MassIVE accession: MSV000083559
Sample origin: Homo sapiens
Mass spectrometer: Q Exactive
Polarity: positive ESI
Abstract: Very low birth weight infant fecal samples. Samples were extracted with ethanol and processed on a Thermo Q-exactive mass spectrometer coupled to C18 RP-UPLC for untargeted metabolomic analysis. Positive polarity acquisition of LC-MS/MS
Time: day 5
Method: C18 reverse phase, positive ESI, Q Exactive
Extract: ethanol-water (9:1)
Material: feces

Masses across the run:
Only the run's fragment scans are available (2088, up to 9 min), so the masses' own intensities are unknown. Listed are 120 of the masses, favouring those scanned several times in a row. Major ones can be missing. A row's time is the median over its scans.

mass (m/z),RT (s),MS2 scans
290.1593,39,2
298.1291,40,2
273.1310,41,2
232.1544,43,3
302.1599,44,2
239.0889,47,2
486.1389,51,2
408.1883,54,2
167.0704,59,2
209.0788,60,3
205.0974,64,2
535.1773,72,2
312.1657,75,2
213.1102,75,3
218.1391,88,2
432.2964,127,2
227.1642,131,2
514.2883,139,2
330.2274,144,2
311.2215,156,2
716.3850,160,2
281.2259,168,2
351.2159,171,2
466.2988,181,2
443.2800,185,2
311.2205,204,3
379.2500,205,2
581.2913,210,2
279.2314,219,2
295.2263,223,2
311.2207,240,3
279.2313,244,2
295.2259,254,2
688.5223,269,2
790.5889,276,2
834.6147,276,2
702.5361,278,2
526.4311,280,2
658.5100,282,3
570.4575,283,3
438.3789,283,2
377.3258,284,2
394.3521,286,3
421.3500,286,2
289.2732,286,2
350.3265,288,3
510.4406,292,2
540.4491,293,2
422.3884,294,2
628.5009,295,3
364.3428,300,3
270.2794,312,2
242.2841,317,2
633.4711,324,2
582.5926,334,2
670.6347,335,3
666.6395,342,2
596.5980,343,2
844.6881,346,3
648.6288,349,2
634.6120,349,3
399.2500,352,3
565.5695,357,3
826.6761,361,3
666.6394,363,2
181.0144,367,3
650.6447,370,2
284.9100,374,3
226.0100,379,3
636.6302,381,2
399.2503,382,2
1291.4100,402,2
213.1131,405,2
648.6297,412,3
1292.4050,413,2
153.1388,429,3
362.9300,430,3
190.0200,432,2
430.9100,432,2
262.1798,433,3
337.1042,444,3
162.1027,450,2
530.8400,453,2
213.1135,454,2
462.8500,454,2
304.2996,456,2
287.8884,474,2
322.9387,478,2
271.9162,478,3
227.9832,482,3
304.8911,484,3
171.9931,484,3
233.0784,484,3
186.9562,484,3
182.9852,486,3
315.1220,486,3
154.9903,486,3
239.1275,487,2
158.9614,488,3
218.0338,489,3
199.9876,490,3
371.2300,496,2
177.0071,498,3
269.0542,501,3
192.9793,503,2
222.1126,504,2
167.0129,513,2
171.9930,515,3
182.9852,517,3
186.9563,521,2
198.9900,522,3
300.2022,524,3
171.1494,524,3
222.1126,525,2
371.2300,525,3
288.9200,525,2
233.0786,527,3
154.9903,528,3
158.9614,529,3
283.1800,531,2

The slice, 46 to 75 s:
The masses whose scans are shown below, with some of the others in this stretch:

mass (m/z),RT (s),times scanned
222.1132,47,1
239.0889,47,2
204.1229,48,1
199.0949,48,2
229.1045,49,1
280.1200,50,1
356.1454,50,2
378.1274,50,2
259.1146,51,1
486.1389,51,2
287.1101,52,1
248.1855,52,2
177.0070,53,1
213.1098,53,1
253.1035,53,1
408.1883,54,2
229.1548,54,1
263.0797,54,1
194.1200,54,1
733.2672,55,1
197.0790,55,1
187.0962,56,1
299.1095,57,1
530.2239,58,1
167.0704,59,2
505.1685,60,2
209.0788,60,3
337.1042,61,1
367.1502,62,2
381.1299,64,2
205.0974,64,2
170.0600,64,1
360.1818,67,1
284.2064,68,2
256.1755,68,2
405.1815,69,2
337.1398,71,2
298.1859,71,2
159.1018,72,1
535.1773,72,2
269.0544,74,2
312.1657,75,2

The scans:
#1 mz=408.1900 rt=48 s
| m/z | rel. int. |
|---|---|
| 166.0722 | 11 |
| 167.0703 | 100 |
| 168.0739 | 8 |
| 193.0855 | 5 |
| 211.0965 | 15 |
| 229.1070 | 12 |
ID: [M+NH4]+ of C17H26O10; a weak lead is COc1cc(CC(O)CO)cc(OC)c1OC1OC(CO)C(O)C(O)C1O or something close to it.
Annotated peaks: m/z 166.0722 C5H12NO5+ | m/z 167.0703 C9H11O3+ | m/z 193.0855 C11H13O3+ | m/z 211.0965 C11H15O4+ loss of C6H15NO6 | m/z 229.1070 C11H17O5+ loss of C6H13NO5

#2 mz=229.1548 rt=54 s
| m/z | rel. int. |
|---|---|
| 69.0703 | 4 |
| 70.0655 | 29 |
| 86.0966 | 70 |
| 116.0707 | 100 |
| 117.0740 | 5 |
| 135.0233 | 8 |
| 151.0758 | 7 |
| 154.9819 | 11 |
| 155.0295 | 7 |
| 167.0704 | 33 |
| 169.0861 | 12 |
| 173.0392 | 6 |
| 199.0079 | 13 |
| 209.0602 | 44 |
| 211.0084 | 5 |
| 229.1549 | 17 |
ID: Ion C11H21N2O3+, likely [M+H]+ of C11H20N2O3; structure open. Likely class: Carboxylic acids and derivatives.
Possible structures for C11H20N2O3 [M+H]+ (probability): Leucylproline, CC(C)CC(N)C(=O)N1CCCC1C(=O)O, p=0.18 | H-Ile-Pro-OH, CCC(C)C(N)C(=O)N1CCCC1C(=O)O, p=0.12 | other, p=0.70
Annotated peaks: m/z 69.0703 C5H9+ loss of C6H12N2O3 | m/z 70.0655 C4H8N+ loss of C7H13NO3 | m/z 86.0966 C5H12N+ loss of C6H9NO3 | m/z 116.0707 C5H10NO2+ loss of C6H11NO | m/z 151.0758 C9H11O2+ | m/z 169.0861 C9H13O3+ loss of C2H8N2 | m/z 229.1549 C11H21N2O3+ (precursor)

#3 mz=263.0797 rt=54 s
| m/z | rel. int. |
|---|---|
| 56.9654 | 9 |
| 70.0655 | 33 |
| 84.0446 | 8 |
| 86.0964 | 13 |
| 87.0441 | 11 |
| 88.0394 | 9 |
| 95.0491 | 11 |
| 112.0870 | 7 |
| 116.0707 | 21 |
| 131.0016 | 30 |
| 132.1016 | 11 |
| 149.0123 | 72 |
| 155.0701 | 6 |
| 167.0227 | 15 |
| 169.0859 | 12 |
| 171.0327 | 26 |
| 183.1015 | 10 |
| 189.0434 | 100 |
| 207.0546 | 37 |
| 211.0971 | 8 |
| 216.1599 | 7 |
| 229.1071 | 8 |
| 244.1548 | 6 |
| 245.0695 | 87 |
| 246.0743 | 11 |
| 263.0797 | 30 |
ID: Mass differences fit H2O to 245.0695. Small ions: 116.0707 C5H10NO2+, 88.0394 C3H6NO2+, 87.0441 C4H7O2+, 86.0964 C5H12N+, 84.0446 C4H6NO+, 70.0655 C4H8N+. Candidate ion formulas, none certain: C9H16N2O5P+ 0.32; C10H16ClN2O4+ 0.26. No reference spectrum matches.

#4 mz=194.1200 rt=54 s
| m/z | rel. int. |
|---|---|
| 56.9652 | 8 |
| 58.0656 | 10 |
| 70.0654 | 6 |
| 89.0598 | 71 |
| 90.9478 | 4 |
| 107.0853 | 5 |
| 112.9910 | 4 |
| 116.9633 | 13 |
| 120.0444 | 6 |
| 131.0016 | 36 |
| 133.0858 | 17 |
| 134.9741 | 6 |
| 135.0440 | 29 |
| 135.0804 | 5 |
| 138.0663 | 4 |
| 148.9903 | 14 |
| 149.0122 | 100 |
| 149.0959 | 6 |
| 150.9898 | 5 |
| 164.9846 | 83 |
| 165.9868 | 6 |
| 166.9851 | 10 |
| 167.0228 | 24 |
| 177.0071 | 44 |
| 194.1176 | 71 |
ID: Ion formula C11H16NO2+; adduct and structure open. Some main peaks are unassigned, so the spectrum may be mixed.

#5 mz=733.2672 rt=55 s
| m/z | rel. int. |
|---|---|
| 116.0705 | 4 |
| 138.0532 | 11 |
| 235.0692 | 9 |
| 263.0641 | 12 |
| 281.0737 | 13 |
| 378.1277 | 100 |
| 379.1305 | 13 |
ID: Ion C30H42N6NaO14+, likely [2M+Na]+ of C15H21N3O7; structure open. This ion alone may not settle the call.
Annotated peaks: m/z 116.0705 C5H10NO2+ | m/z 138.0532 C5H9NNaO2+

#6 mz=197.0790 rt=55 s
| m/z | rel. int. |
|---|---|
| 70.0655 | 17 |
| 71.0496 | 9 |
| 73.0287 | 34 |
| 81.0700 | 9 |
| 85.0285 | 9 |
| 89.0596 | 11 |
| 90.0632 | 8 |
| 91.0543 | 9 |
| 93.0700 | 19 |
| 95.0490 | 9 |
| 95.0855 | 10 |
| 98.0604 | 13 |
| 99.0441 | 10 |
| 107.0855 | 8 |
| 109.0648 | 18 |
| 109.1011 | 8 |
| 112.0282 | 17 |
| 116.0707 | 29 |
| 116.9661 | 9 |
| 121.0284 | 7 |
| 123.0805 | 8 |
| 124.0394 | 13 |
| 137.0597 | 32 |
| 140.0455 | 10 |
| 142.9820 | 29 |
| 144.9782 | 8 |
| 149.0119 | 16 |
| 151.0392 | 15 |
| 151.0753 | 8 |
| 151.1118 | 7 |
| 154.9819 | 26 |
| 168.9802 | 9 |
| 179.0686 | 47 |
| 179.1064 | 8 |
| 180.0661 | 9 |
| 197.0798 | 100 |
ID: Mass differences fit H2O to 179.0686. Small ions: 116.0707 C5H10NO2+, 109.1011 C8H13+, 107.0855 C8H11+, 95.0855 C7H11+, 93.0700 C7H9+, 91.0543 C7H7+, 89.0596 C4H9O2+, 85.0285 C4H5O2+, 81.0700 C6H9+, 73.0287 C3H5O2+. No formula scored well. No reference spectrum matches.

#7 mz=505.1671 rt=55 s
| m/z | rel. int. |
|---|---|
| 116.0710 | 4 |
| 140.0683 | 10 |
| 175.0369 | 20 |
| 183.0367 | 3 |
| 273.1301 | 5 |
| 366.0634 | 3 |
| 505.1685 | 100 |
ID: Ion C23H30NaO11+, likely [M+Na]+ of C23H30O11; structure open. This scan alone may not settle the call.
Possible structures for C23H30O11 [M+Na]+ (probability): COc1cc(C(CO)C(O)c2ccc(OC3OC(CO)C(O)C(O)C3O)c(OC)c2)ccc1O, p=0.12 | other, p=0.88
Annotated peaks: m/z 175.0369 C8H8NaO3+ | m/z 273.1301 C11H22NaO6+ | m/z 505.1685 C23H30NaO11+ (precursor)

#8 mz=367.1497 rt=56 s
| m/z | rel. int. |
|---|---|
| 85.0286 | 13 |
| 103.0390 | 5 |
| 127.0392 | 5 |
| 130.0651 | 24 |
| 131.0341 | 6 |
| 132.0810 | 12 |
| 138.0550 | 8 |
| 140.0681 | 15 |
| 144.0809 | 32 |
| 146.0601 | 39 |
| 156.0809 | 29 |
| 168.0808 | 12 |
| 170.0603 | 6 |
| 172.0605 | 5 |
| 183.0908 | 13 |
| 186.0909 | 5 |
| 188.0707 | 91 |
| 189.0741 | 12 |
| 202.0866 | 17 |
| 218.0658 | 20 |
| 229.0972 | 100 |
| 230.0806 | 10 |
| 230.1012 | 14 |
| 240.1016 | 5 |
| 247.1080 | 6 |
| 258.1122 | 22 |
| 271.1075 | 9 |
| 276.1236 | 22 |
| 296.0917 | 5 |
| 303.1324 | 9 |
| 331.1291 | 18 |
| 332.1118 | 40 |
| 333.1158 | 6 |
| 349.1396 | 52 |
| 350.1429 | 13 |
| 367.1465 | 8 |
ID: C17H22N2O7, [M+H]+: 1-beta-D-Glucopyranosyl-L-tryptophan or an isomer (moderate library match). c1ccc2c(CC(N)C(=O)O)cn(C3OC(CO)C(O)C(O)C3O)c2c1. Belongs to Nucleosides, nucleotides, and analogues / Nucleoside and nucleotide analogues.
Annotated peaks: m/z 85.0286 C4H5O2+ | m/z 130.0651 C9H8N+ | m/z 132.0810 C9H10N+ | m/z 144.0809 C10H10N+ | m/z 146.0601 C9H8NO+ | m/z 156.0809 C11H10N+ | m/z 168.0808 C12H10N+ loss of C5H13NO7 | m/z 170.0603 C11H8NO+ loss of C6H15NO6 | m/z 172.0605 C7H10NO4+ loss of C10H13NO3 | m/z 183.0908 C12H11N2+ loss of C5H12O7 | m/z 186.0909 C12H12NO+ loss of C5H11NO6 | m/z 188.0707 C11H10NO2+ loss of C6H13NO5 | m/z 202.0866 C12H12NO2+ loss of C5H11NO5 | m/z 218.0658 C8H12NO6+ loss of C9H11NO | m/z 229.0972 C13H13N2O2+ loss of C4H10O5 | m/z 230.0806 C13H12NO3+ loss of C4H11NO4 | m/z 240.1016 C15H14NO2+ | m/z 258.1122 C15H16NO3+ loss of C2H7NO4 | m/z 276.1236 C15H18NO4+ loss of C2H5NO3 | m/z 303.1324 C16H19N2O4+ loss of CH2O2 + H2O | m/z 332.1118 C17H18NO6+ loss of H2O + NH3 | m/z 367.1465 C17H23N2O7+ (precursor)

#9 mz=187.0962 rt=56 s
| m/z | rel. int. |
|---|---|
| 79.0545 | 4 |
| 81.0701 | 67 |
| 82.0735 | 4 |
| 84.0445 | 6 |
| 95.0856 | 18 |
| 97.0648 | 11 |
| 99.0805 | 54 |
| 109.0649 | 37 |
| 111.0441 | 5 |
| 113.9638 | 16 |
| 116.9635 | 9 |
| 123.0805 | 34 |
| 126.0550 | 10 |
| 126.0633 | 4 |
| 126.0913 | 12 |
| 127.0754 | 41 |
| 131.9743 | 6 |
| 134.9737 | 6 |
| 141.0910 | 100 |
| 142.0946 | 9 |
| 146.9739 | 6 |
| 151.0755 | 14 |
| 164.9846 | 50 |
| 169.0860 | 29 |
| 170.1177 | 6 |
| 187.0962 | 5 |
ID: Ion C9H15O4+, likely [M+H]+ of C9H14O4; structure open. This scan alone may not settle the call.
Annotated peaks: m/z 79.0545 C6H7+ loss of C3H8O4 | m/z 81.0701 C6H9+ loss of C3H6O4 | m/z 95.0856 C7H11+ loss of C2H4O4 | m/z 97.0648 C6H9O+ loss of C3H6O3 | m/z 99.0805 C6H11O+ loss of C3H4O3 | m/z 109.0649 C7H9O+ loss of C2H6O3 | m/z 111.0441 C6H7O2+ loss of C3H8O2 | m/z 123.0805 C8H11O+ loss of CH2O2 + H2O | m/z 127.0754 C7H11O2+ loss of C2H4O2 | m/z 141.0910 C8H13O2+ loss of CH2O2 | m/z 151.0755 C9H11O2+ loss of 2 H2O | m/z 169.0860 C9H13O3+ loss of H2O | m/z 187.0962 C9H15O4+ (precursor)

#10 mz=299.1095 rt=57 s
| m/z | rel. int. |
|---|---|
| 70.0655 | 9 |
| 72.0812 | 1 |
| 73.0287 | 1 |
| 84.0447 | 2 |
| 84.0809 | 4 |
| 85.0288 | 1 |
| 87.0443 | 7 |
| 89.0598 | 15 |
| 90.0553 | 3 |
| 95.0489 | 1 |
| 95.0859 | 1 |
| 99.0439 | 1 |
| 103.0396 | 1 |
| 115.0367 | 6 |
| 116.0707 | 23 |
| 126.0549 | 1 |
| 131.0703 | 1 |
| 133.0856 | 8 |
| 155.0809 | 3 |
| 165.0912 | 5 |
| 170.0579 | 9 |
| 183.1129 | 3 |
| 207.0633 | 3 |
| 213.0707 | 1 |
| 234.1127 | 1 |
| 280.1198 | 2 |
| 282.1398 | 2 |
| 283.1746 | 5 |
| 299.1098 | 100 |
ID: Small ions: 116.0707 C5H10NO2+, 103.0396 C4H7O3+, 90.0553 C3H8NO2+, 89.0598 C4H9O2+, 87.0443 C4H7O2+, 85.0288 C4H5O2+, 84.0809 C5H10N+, 84.0447 C4H6NO+, 72.0812 C4H10N+, 70.0655 C4H8N+. No formula scored well. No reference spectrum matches.

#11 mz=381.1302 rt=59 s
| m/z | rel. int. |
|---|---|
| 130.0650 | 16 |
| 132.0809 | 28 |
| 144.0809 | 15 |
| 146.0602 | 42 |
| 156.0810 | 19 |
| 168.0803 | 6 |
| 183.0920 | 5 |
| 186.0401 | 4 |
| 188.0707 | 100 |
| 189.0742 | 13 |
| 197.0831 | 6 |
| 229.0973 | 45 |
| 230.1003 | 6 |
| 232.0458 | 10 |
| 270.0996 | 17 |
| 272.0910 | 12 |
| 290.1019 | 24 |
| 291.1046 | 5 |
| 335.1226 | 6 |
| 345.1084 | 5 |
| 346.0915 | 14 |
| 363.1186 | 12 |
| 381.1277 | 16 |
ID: Ion C17H21N2O8+, likely [M+H]+ of C17H20N2O8; structure open.
Possible structures for C17H20N2O8 [M+H]+ (probability): O=C(O)C(Cc1c[nH]c2ccccc12)NC(=O)C1OC(O)C(O)C(O)C1O (in silico), p=0.06 | NC(Cc1cn(C2OC(C(=O)O)C(O)C(O)C2O)c2ccccc12)C(=O)O (in silico), p=0.04 | other, p=0.90
Annotated peaks: m/z 130.0650 C9H8N+ | m/z 132.0809 C9H10N+ | m/z 144.0809 C10H10N+ | m/z 146.0602 C9H8NO+ | m/z 156.0810 C11H10N+ | m/z 168.0803 C12H10N+ | m/z 183.0920 C12H11N2+ loss of C5H10O8 | m/z 186.0401 C7H8NO5+ loss of C10H13NO3 | m/z 188.0707 C11H10NO2+ loss of C6H11NO6 | m/z 229.0973 C13H13N2O2+ loss of C4H8O6 | m/z 232.0458 C8H10NO7+ loss of C9H11NO | m/z 272.0910 C15H14NO4+ loss of C2H7NO4 | m/z 290.1019 C15H16NO5+ loss of C2H5NO3 | m/z 335.1226 C16H19N2O6+ loss of CH2O2 | m/z 345.1084 C17H17N2O6+ loss of 2 H2O | m/z 346.0915 C17H16NO7+ loss of H2O + NH3 | m/z 363.1186 C17H19N2O7+ loss of H2O | m/z 381.1277 C17H21N2O8+ (precursor)

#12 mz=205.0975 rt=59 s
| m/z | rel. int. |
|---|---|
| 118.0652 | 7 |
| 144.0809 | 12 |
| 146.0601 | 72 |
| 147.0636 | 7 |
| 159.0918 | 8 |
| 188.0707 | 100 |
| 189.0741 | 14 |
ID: [M+H]+ of Tryptophan (C11H12N2O2); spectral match. NC(Cc1c[nH]c2ccccc12)C(=O)O Could also be O=C(O)CNCc1c[nH]c2ccccc12. (Indoles and derivatives).
Annotated peaks: m/z 118.0652 C8H8N+ loss of C3H5NO2 | m/z 144.0809 C10H10N+ loss of CH3NO2 | m/z 146.0601 C9H8NO+ loss of C2H5NO | m/z 159.0918 C10H11N2+ loss of CH2O2 | m/z 188.0707 C11H10NO2+ loss of NH3

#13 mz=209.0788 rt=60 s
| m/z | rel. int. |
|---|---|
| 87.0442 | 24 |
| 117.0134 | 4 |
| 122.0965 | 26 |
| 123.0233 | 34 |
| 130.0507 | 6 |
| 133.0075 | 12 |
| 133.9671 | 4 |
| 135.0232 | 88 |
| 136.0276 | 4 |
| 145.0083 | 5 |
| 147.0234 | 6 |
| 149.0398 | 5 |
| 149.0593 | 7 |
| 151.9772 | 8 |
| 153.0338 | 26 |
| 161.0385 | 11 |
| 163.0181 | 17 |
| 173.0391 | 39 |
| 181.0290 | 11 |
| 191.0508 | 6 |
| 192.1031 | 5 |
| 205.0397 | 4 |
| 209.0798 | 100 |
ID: Appears at about the same time as scan 9, and the two masses fit one molecule, C9H14O4, as [M+H]+ there and [M+Na]+ here. That would make the ion C9H14NaO4+.

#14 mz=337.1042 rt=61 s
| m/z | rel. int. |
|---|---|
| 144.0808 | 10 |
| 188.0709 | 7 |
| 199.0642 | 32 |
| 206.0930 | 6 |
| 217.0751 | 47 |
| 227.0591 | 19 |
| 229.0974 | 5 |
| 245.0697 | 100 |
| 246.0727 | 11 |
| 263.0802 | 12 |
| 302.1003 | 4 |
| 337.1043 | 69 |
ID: Tentative composition C18H18NaO5+. This scan alone may not settle the call. Some main peaks are unassigned, so the spectrum may be mixed.

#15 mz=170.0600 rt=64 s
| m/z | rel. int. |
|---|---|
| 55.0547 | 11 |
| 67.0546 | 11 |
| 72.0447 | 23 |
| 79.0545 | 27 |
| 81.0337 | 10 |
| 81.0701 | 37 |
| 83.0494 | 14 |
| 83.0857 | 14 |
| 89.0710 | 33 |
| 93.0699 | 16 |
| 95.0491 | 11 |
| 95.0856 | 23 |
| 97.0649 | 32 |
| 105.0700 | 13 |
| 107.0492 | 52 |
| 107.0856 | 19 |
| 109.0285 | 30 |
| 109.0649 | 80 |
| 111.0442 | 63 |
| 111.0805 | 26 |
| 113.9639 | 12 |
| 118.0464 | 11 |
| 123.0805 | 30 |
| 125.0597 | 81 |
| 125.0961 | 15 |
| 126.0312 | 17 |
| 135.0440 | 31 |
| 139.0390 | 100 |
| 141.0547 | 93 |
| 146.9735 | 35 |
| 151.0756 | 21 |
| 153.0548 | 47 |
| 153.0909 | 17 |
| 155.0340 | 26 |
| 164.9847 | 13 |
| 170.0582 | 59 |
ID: Small ions: 107.0856 C8H11+, 105.0700 C8H9+, 95.0856 C7H11+, 93.0699 C7H9+, 89.0710 C3H9N2O+, 67.0546 C5H7+, 55.0547 C4H7+. No formula scored well. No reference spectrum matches.

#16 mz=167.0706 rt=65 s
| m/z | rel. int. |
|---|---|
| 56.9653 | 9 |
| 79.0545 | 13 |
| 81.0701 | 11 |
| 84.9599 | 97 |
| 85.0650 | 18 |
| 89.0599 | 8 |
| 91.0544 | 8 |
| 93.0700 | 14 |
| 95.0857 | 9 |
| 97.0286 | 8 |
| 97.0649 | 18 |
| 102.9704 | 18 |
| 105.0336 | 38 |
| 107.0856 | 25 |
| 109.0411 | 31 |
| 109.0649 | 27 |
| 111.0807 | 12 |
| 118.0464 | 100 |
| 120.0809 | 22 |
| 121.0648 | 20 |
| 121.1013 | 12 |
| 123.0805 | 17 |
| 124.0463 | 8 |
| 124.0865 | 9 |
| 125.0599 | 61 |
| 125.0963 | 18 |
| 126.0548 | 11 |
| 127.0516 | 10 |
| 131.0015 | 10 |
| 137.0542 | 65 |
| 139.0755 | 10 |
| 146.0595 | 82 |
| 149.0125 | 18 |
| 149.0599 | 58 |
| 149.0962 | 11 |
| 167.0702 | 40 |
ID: Mass differences fit H2O to 149.0599, C2H2O to 125.0599, CO2 to 123.0805, CH2O2 to 121.0648. Small ions: 107.0856 C8H11+, 95.0857 C7H11+, 93.0700 C7H9+, 91.0544 C7H7+, 89.0599 C4H9O2+, 81.0701 C6H9+, 79.0545 C6H7+. No formula scored well. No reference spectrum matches.

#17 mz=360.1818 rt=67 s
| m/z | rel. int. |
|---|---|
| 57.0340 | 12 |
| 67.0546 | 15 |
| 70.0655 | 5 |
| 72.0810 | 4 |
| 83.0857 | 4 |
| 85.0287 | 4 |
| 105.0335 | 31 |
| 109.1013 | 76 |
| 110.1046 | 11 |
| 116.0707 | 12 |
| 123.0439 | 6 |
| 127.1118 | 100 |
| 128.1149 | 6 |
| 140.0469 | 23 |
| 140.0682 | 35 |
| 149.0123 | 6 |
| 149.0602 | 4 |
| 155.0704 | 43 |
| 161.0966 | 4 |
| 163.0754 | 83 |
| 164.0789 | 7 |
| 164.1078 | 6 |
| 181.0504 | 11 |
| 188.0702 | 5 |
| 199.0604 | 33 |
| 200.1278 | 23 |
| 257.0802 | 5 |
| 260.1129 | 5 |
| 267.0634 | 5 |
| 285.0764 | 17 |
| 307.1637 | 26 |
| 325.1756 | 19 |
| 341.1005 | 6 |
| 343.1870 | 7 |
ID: Tentative composition C20H26NO5+. This scan alone may not settle the call.
Annotated peaks: m/z 57.0340 C3H5O+ | m/z 67.0546 C5H7+ | m/z 70.0655 C4H8N+ | m/z 72.0810 C4H10N+ | m/z 83.0857 C6H11+ | m/z 85.0287 C4H5O2+ | m/z 105.0335 C7H5O+ | m/z 109.1013 C8H13+ | m/z 116.0707 C5H10NO2+ | m/z 123.0439 C7H7O2+ | m/z 127.1118 C8H15O+ | m/z 149.0602 C9H9O2+ | m/z 155.0704 C8H11O3+ | m/z 161.0966 C11H13O+ loss of C9H13NO4 | m/z 163.0754 C10H11O2+ loss of C10H15NO3 | m/z 164.1078 C10H14NO+ loss of C10H12O4 | m/z 181.0504 C9H9O4+ loss of C11H17NO | m/z 188.0702 C11H10NO2+ loss of C9H16O3 | m/z 199.0604 C9H11O5+ loss of C11H15N | m/z 200.1278 C10H18NO3+ loss of C10H8O2 | m/z 257.0802 C15H13O4+ loss of C5H13NO

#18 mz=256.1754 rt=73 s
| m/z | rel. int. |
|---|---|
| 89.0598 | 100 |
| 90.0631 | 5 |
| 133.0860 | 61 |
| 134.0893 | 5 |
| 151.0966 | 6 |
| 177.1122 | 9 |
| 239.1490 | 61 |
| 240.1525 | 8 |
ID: [M+NH4]+ of C10H22O6: pentaethylene glycol, OCCOCCOCCOCCOCCO. Likely class: Organooxygen compounds.
Possible structures for C10H22O6 [M+NH4]+ (probability): pentaethylene glycol, OCCOCCOCCOCCOCCO, p=0.91 | other, p=0.09
Annotated peaks: m/z 89.0598 C4H9O2+ | m/z 133.0860 C6H13O3+ | m/z 151.0966 C6H15O4+ loss of C4H11NO2 | m/z 177.1122 C8H17O4+ | m/z 239.1490 C10H23O6+ loss of NH3

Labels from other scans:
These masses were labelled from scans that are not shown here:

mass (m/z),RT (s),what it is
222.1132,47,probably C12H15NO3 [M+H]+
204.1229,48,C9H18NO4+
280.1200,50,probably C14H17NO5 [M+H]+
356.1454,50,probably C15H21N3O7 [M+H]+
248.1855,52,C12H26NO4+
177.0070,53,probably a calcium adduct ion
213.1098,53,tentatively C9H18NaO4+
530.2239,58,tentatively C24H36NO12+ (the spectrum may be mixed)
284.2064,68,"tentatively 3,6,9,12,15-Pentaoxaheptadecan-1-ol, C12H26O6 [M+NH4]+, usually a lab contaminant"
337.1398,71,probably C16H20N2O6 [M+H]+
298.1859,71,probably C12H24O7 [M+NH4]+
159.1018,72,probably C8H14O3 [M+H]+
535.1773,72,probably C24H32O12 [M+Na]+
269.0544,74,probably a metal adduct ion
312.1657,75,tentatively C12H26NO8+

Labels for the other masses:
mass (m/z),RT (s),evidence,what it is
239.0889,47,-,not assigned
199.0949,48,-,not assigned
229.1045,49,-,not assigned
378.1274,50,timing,probably [M+Na]+ of the molecule that gives 356.1454 (C15H21N3O7)
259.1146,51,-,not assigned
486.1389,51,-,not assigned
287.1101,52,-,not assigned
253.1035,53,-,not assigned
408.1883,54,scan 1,"tentatively COc1cc(CC(O)CO)cc(OC)c1OC1OC(CO)C(O)C(O)C1O or an isomer, C17H26O10 [M+NH4]+"
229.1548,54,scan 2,probably C11H20N2O3 [M+H]+
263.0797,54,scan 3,not assigned
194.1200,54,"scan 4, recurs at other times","probably C11H16NO2+ (the spectrum may be mixed) (perhaps background, or a peak's tail)"
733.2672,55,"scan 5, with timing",probably [2M+Na]+ of the molecule that gives 356.1454 (C15H21N3O7)
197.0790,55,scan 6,not assigned
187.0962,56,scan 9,probably C9H14O4 [M+H]+
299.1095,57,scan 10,not assigned
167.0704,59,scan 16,not assigned
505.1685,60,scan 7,probably C23H30O11 [M+Na]+
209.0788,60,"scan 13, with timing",probably [M+Na]+ of the molecule that gives 187.0962 (C9H14O4)
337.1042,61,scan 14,tentatively C18H18NaO5+ (the spectrum may be mixed)
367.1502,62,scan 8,"tentatively 1-beta-D-Glucopyranosyl-L-tryptophan or an isomer, C17H22N2O7 [M+H]+"
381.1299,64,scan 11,probably C17H20N2O8 [M+H]+
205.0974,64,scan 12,"putatively Tryptophan or an isomer, C11H12N2O2 [M+H]+"
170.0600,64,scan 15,not assigned
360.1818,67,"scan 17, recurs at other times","tentatively C20H26NO5+ (perhaps background, or a peak's tail)"
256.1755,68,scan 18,"pentaethylene glycol, C10H22O6 [M+NH4]+, usually a lab contaminant"
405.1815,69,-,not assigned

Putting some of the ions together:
- At 50 s, 3 masses probably come from one molecule, C15H21N3O7: 356.1454 [M+H]+, 378.1274 [M+Na]+ and 733.2672 [2M+Na]+.
- At 56 s, 2 masses probably come from one molecule, C9H14O4: 187.0962 [M+H]+ and 209.0788 [M+Na]+.